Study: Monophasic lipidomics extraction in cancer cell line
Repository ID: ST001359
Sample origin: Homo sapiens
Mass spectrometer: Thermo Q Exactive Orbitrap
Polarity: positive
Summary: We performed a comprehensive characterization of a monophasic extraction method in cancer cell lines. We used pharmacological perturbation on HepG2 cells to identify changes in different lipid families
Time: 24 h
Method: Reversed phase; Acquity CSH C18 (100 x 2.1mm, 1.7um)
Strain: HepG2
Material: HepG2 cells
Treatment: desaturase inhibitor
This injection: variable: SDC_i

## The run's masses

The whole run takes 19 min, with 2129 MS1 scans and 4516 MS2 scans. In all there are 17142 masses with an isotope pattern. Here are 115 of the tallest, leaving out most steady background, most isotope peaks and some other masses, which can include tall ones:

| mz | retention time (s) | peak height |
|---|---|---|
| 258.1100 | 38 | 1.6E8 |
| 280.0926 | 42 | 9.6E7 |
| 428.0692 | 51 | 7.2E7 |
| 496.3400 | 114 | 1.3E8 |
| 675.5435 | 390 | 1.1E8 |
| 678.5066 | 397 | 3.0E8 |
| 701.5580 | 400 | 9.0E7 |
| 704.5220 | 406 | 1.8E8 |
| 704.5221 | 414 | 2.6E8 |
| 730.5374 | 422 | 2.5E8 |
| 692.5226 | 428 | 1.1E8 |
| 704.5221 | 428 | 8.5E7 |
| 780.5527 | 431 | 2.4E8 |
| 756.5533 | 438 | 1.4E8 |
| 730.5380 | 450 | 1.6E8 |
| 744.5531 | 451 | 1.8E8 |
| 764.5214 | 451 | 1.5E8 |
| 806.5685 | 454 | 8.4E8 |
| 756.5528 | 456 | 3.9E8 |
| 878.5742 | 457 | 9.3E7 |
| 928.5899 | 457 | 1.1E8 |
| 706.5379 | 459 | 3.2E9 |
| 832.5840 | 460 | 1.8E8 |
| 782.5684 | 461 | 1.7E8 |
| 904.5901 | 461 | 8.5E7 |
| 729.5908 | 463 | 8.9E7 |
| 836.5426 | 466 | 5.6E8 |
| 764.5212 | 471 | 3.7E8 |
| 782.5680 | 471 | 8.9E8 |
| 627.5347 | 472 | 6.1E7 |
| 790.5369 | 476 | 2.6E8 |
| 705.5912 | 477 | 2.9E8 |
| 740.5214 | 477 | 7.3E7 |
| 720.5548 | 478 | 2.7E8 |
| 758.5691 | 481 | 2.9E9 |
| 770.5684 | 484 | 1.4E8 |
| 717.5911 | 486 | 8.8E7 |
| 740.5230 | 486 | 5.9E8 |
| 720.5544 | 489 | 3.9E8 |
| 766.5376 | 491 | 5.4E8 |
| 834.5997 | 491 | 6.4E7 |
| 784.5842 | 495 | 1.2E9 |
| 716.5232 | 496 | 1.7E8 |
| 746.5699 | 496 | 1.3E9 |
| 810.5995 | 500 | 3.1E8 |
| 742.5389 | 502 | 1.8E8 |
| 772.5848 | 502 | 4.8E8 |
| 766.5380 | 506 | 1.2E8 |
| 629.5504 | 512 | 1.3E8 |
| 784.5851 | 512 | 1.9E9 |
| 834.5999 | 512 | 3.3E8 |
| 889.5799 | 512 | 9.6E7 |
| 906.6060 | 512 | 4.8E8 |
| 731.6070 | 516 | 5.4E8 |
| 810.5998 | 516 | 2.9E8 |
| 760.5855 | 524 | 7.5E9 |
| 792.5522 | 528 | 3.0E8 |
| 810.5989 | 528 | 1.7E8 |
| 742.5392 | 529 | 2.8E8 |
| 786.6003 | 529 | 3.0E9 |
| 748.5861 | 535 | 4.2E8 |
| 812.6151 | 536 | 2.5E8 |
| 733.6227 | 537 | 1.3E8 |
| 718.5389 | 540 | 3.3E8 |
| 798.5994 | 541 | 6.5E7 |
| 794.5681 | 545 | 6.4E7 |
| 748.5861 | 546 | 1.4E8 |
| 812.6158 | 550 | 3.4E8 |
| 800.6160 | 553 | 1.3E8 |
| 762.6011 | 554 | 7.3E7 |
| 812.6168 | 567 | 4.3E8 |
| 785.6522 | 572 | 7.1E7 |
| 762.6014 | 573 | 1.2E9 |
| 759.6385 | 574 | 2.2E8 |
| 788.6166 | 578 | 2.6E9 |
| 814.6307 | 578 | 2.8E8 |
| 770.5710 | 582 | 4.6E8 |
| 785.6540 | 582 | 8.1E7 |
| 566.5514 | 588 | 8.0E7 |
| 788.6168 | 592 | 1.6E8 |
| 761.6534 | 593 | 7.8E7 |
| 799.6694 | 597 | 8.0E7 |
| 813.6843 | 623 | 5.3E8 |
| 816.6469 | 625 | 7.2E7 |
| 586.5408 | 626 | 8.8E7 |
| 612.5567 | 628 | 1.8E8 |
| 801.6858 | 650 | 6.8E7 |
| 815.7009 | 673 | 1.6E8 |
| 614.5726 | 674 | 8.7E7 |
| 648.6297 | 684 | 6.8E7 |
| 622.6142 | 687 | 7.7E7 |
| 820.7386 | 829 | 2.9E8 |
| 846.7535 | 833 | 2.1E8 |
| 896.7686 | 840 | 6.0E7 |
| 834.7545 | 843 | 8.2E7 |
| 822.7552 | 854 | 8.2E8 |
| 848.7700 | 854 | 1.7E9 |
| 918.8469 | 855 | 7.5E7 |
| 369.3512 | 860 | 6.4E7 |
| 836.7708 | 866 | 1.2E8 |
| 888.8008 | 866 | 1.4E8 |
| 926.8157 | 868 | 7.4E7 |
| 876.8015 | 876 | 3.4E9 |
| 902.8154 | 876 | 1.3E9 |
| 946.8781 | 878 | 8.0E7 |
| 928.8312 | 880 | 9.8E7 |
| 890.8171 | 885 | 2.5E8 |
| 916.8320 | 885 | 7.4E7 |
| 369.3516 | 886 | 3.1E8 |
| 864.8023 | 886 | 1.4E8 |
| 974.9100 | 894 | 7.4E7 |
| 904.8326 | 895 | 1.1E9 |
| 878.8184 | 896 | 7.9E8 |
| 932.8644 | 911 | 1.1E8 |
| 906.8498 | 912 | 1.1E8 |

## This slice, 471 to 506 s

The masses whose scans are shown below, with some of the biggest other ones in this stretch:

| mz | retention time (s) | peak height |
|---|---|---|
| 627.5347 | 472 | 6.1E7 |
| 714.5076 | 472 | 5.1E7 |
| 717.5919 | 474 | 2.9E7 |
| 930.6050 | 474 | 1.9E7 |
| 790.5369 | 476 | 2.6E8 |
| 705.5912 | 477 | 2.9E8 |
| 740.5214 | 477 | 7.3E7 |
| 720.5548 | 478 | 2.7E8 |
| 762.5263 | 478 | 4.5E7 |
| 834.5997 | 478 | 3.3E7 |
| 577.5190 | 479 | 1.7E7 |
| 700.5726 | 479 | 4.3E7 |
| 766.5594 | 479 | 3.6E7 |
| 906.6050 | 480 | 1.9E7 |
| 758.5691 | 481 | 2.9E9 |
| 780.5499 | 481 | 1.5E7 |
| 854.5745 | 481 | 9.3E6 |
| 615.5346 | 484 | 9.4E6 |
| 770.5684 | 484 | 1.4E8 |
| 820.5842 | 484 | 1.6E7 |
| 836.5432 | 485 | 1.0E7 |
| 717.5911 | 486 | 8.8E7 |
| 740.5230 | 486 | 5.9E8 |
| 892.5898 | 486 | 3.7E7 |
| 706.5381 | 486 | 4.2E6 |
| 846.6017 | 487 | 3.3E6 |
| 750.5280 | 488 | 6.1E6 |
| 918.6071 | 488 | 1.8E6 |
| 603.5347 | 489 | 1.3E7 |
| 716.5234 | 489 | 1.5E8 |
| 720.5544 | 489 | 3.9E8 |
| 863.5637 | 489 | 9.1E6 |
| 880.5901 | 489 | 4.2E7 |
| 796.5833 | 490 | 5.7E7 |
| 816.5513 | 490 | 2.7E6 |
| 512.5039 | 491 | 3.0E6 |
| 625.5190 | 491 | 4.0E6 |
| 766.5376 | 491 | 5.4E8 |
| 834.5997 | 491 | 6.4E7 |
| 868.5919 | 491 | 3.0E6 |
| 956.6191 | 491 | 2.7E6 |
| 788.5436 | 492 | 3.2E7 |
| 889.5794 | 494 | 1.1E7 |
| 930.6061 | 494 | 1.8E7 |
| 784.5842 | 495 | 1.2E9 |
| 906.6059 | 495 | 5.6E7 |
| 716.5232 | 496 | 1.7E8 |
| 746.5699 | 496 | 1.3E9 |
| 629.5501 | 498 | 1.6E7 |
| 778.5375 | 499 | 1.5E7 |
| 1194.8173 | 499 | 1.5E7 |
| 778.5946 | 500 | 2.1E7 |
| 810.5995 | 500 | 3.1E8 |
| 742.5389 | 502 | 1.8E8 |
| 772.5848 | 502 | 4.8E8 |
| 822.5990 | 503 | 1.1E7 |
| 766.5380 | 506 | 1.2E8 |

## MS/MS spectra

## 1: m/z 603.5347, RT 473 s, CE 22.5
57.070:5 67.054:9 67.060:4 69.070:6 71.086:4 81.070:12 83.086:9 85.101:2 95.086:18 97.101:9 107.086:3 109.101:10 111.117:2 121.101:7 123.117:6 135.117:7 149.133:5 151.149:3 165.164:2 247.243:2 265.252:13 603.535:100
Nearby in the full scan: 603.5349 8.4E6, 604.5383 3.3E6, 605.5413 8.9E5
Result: Composition C39H71O4+; not identified further.
Fragment ions: 603.535 C39H71O4+ (precursor); 265.252 C18H33O+; 247.243 C18H31+; 165.164 C12H21+; 151.149 C11H19+; 149.133 C11H17+; 135.117 C10H15+; 123.117 C9H15+; 121.101 C9H13+; 111.117 C8H15+; 109.101 C8H13+; 107.086 C8H11+; 97.101 C7H13+; 95.086 C7H11+; 85.101 C6H13+; 83.086 C6H11+; 81.070 C6H9+; 71.086 C5H11+; 69.070 C5H9+; 67.054 C5H7+; 57.070 C4H9+

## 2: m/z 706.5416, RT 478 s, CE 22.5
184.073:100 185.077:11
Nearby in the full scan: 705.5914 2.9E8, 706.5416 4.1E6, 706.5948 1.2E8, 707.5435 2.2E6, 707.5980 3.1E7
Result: Likely formula C38H76NO8P ([M+H]+, ion C38H77NO8P+).
Fragment ions: 184.073 C5H15NO4P+

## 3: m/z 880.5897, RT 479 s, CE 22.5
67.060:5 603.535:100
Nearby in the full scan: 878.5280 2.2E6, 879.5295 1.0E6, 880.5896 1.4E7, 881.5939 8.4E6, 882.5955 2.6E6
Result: Level 3: PI 36:2 | C45H83O13P | [M+NH4]+.
Fragment ions: 603.535 C39H71O4+

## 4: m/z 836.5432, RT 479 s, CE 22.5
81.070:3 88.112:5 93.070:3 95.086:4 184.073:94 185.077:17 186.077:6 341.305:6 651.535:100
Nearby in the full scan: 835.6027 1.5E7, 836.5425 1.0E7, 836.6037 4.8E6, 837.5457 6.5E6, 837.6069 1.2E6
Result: [M+H]+ of PS 40:6, C46H78NO10P (rule-based lipid annotation).
Fragment ions: 341.305 C21H41O3+; 95.086 C7H11+; 88.112 C5H14N+

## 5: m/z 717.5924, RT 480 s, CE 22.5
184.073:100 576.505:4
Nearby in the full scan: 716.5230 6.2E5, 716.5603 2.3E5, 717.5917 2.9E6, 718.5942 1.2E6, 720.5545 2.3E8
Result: Likely formula C40H81N2O6P ([M+H]+, ion C40H82N2O6P+).
Fragment ions: 184.073 C5H15NO4P+

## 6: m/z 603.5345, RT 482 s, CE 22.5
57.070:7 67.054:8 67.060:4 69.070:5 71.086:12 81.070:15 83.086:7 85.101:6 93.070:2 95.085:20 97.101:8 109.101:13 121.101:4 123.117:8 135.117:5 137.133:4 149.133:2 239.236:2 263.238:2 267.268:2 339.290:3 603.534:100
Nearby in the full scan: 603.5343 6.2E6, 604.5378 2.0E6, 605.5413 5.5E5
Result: Elutes with scan 3, which has this ion among its fragments, so it may be a piece broken off in the ion source. Going by this scan only: Composition C39H71O4+; not identified further.
Fragment ions: 603.534 C39H71O4+ (precursor); 339.290 C21H39O3+; 267.268 C18H35O+; 263.238 C18H31O+; 239.236 C16H31O+; 149.133 C11H17+; 137.133 C10H17+; 135.117 C10H15+; 123.117 C9H15+; 121.101 C9H13+; 109.101 C8H13+; 97.101 C7H13+; 95.085 C7H11+; 93.070 C7H9+; 85.101 C6H13+; 83.086 C6H11+; 81.070 C6H9+; 71.086 C5H11+; 69.070 C5H9+; 67.054 C5H7+; 57.070 C4H9+

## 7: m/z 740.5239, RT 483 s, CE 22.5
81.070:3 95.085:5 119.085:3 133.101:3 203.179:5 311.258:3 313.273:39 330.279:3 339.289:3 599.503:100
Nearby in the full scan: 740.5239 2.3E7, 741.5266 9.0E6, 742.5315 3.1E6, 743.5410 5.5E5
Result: PE 36:4, C41H74NO8P, [M+H]+; phosphatidylethanolamine by its class-specific fragments.
Fragment ions: 599.503 C39H67O4+; 313.273 C19H37O3+; 203.179 C15H23+; 95.085 C7H11+

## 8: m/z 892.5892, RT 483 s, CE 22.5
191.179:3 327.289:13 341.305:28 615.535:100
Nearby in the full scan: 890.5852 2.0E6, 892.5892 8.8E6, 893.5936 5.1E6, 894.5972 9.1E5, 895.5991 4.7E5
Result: Lipid: PI 37:3 (C46H83O13P, [M+NH4]+).
Fragment ions: 615.535 C40H71O4+; 341.305 C21H41O3+; 327.289 C20H39O3+

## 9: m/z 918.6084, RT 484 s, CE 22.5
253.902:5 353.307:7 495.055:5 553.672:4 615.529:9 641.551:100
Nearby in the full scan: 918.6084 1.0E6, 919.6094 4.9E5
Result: Fragments are those of a phosphatidylinositol. Mass fits PI 39:4, C48H85O13P, as [M+NH4]+. Sum composition; the individual chains are not resolved.
Fragment ions: 641.551 C42H73O4+; 353.307 C22H41O3+

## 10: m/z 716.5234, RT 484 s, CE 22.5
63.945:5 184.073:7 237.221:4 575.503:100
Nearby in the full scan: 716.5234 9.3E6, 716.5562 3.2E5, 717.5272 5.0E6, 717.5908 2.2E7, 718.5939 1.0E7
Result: Composition C39H75NO8P+; not identified further.
Fragment ions: 575.503 C37H67O4+; 184.073 C5H15NO4P+

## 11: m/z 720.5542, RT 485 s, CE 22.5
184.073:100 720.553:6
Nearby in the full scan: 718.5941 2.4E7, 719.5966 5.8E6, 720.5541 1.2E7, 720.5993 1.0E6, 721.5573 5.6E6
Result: Lipid PC 31:0 (C39H78NO8P, [M+H]+); chains and positions are not fixed.
Fragment ions: 720.553 C39H79NO8P+ (precursor); 184.073 C5H15NO4P+

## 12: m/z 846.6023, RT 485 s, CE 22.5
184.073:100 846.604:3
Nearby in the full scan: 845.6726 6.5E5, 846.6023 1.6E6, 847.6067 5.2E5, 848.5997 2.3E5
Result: Best ion formula, uncertain: C49H85NO8P+.
Fragment ions: 846.604 C49H85NO8P+ (precursor); 184.073 C5H15NO4P+

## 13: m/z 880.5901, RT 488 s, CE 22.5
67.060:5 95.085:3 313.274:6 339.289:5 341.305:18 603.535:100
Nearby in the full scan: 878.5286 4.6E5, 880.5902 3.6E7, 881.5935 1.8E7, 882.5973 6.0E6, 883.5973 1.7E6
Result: [M+NH4]+ of PI 36:2, C45H83O13P (rule-based lipid annotation).
Fragment ions: 603.535 C39H71O4+; 341.305 C21H41O3+; 339.289 C21H39O3+; 313.274 C19H37O3+

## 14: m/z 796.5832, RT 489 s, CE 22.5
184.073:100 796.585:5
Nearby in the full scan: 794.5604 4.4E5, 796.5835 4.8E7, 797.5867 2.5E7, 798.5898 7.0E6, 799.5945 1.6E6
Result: Best ion formula, uncertain: C45H83NO8P+.
Fragment ions: 796.585 C45H83NO8P+ (precursor); 184.073 C5H15NO4P+

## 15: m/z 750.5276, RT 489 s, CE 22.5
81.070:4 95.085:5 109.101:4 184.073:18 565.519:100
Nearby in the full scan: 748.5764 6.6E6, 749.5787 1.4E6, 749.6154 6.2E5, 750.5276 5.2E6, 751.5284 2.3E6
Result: phosphatidylserine; PS 33:0; C39H76NO10P; [M+H]+. Sum composition; the individual chains are not resolved.
Fragment ions: 565.519 C36H69O4+; 95.085 C7H11+

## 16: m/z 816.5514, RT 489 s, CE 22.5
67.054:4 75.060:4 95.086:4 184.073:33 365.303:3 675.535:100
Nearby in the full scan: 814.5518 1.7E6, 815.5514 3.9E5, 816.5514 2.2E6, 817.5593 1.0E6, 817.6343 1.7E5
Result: Composition C47H79NO8P+; not identified further.
Fragment ions: 675.535 C45H71O4+; 184.073 C5H15NO4P+; 95.086 C7H11+

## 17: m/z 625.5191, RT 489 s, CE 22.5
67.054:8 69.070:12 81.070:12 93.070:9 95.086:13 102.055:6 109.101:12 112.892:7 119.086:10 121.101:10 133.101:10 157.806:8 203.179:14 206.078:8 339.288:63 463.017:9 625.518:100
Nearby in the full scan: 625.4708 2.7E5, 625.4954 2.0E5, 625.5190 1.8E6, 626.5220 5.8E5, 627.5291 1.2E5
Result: Composition C39H70NaO4+; not identified further. This ion alone may not settle the call.
Fragment ions: 625.518 C39H70NaO4+ (precursor); 203.179 C15H23+; 133.101 C10H13+; 121.101 C9H13+; 119.086 C9H11+; 109.101 C8H13+; 95.086 C7H11+; 93.070 C7H9+; 81.070 C6H9+; 69.070 C5H9+; 67.054 C5H7+

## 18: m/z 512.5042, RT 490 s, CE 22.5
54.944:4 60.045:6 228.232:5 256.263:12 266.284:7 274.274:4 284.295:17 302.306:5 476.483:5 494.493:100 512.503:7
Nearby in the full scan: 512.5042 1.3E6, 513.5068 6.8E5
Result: Lipid Cer 32:0;O2 (C32H65NO3, [M+H]+); chains and positions are not fixed.
Fragment ions: 512.503 C32H66NO3+ (precursor); 494.493 C32H64NO2+ (loss of H2O); 476.483 C32H62NO+ (loss of 2 H2O); 302.306 C18H40NO2+; 284.295 C18H38NO+; 266.284 C18H36N+; 256.263 C16H34NO+; 228.232 C14H30NO+; 60.045 C2H6NO+

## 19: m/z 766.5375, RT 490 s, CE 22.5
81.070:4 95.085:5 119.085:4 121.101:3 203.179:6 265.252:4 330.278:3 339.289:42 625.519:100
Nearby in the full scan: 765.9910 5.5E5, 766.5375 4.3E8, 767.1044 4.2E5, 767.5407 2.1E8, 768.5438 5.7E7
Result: phosphatidylethanolamine; PE 38:5; C43H76NO8P; [M+H]+.
Fragment ions: 625.519 C41H69O4+; 339.289 C21H39O3+; 265.252 C18H33O+; 203.179 C15H23+; 95.085 C7H11+; 81.070 C6H9+

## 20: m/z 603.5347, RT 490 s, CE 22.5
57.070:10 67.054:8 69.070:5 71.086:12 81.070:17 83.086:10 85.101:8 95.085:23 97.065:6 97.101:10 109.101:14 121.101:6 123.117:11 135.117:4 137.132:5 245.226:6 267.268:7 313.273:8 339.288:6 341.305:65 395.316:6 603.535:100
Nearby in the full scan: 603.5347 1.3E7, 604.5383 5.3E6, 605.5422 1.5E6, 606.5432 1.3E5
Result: Elutes with scan 3, which has this ion among its fragments, so it may be a piece formed before the scan. Going by this scan only: Composition C39H71O4+; not identified further. Class: Glycerolipids.
Fragment ions: 603.535 C39H71O4+ (precursor); 395.316 C24H43O4+; 341.305 C21H41O3+; 339.288 C21H39O3+; 313.273 C19H37O3+; 267.268 C18H35O+; 245.226 C18H29+; 137.132 C10H17+; 135.117 C10H15+; 123.117 C9H15+; 121.101 C9H13+; 109.101 C8H13+; 97.101 C7H13+; 97.065 C6H9O+; 95.085 C7H11+; 85.101 C6H13+; 83.086 C6H11+; 81.070 C6H9+; 71.086 C5H11+; 69.070 C5H9+; 67.054 C5H7+; 57.070 C4H9+

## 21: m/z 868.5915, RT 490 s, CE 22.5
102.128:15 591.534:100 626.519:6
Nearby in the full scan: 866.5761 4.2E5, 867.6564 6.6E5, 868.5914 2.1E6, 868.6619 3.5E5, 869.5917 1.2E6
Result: Composition C44H87NO13P+; not identified further.
Fragment ions: 591.534 C38H71O4+

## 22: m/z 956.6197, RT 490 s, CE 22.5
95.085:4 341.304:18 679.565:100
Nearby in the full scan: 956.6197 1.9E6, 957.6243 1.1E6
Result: phosphatidylinositol; PI 42:6; C51H87O13P; [M+NH4]+.
Fragment ions: 341.304 C21H41O3+

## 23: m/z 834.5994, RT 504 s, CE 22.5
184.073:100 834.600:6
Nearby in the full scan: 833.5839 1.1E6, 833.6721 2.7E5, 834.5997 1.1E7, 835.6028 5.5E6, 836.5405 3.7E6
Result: Likely formula C48H84NO8P ([M+H]+, ion C48H85NO8P+).
Fragment ions: 834.600 C48H85NO8P+ (precursor); 184.073 C5H15NO4P+

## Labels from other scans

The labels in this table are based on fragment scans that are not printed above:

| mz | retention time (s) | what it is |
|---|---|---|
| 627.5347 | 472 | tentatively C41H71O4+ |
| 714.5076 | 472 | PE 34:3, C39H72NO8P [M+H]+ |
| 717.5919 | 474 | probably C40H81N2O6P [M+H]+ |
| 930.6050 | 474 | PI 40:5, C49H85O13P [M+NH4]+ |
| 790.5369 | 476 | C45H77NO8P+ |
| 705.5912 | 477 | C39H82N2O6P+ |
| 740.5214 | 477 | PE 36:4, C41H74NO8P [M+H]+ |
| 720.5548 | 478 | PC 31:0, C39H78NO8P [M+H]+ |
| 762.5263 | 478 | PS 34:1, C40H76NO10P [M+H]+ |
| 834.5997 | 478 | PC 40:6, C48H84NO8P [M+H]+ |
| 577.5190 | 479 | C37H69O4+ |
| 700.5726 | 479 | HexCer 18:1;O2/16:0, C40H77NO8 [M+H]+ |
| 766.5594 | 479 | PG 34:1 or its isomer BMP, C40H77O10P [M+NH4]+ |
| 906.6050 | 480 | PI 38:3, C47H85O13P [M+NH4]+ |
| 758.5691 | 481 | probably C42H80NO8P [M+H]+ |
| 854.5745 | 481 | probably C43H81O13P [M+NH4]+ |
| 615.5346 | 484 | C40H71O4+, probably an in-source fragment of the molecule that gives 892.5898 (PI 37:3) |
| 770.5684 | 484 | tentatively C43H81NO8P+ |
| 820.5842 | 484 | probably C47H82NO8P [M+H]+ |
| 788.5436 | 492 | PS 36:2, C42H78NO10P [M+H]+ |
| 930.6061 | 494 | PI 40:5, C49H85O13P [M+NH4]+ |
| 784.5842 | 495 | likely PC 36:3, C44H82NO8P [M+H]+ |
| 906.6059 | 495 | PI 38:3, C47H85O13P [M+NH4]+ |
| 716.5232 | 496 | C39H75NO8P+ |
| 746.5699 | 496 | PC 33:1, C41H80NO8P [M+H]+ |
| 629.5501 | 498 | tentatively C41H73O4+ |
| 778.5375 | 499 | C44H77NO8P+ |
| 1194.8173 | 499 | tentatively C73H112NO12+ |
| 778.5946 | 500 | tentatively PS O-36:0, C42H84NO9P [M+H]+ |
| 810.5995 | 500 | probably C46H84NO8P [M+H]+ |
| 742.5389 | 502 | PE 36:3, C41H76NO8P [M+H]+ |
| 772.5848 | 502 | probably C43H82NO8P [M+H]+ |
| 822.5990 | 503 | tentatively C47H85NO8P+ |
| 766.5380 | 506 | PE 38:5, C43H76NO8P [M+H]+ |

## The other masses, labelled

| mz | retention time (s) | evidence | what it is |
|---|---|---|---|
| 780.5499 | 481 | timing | probably [M+Na]+ of the molecule that gives 758.5691 (C42H80NO8P) |
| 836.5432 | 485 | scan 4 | PS 40:6, C46H78NO10P [M+H]+ |
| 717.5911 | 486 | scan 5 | probably C40H81N2O6P [M+H]+ |
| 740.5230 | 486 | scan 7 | PE 36:4, C41H74NO8P [M+H]+ |
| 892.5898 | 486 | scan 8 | PI 37:3, C46H83O13P [M+NH4]+ |
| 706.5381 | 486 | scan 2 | probably C38H76NO8P [M+H]+ |
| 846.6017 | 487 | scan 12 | tentatively C49H85NO8P+ |
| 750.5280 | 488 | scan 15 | PS 33:0, C39H76NO10P [M+H]+ |
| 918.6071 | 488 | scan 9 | PI 39:4, C48H85O13P [M+NH4]+ |
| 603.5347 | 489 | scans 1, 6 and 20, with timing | C39H71O4+, probably an in-source fragment of the molecule that gives 880.5901 (PI 36:2) |
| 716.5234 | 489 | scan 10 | C39H75NO8P+ |
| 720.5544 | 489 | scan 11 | PC 31:0, C39H78NO8P [M+H]+ |
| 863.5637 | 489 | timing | probably [M+H]+ of the molecule that gives 880.5901 (PI 36:2) |
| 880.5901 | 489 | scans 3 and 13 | PI 36:2, C45H83O13P [M+NH4]+ |
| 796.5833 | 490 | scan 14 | tentatively C45H83NO8P+ |
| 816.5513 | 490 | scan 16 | C47H79NO8P+ |
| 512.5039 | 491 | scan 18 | Cer 32:0;O2, C32H65NO3 [M+H]+ |
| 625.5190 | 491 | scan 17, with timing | C39H70NaO4+, probably an in-source fragment of the molecule that gives 766.5376 (PE 38:5) |
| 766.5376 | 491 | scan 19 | PE 38:5, C43H76NO8P [M+H]+ |
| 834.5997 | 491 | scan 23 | probably C48H84NO8P [M+H]+ |
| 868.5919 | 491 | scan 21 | C44H87NO13P+ |
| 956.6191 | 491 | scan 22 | PI 42:6, C51H87O13P [M+NH4]+ |
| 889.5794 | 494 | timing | probably [M+H]+ of the molecule that gives 906.6059 (PI 38:3) |

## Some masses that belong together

- At 481 s, 2 masses probably come from one molecule, C42H80NO8P: 758.5691 [M+H]+ and 780.5499 [M+Na]+.
- At 486 s, 2 masses probably come from one molecule, PI 37:3 (C46H83O13P): 892.5898 [M+NH4]+ and 615.5346 fragment.
- At 489 s, 3 masses probably come from one molecule, PI 36:2 (C45H83O13P): 880.5901 [M+NH4]+, 863.5637 [M+H]+ and 603.5347 fragment.
- At 491 s, 2 masses probably come from one molecule, PE 38:5 (C43H76NO8P): 766.5376 [M+H]+ and 625.5190 fragment.
- At 495 s, 2 masses probably come from one molecule, PI 38:3 (C47H85O13P): 906.6059 [M+NH4]+ and 889.5794 [M+H]+.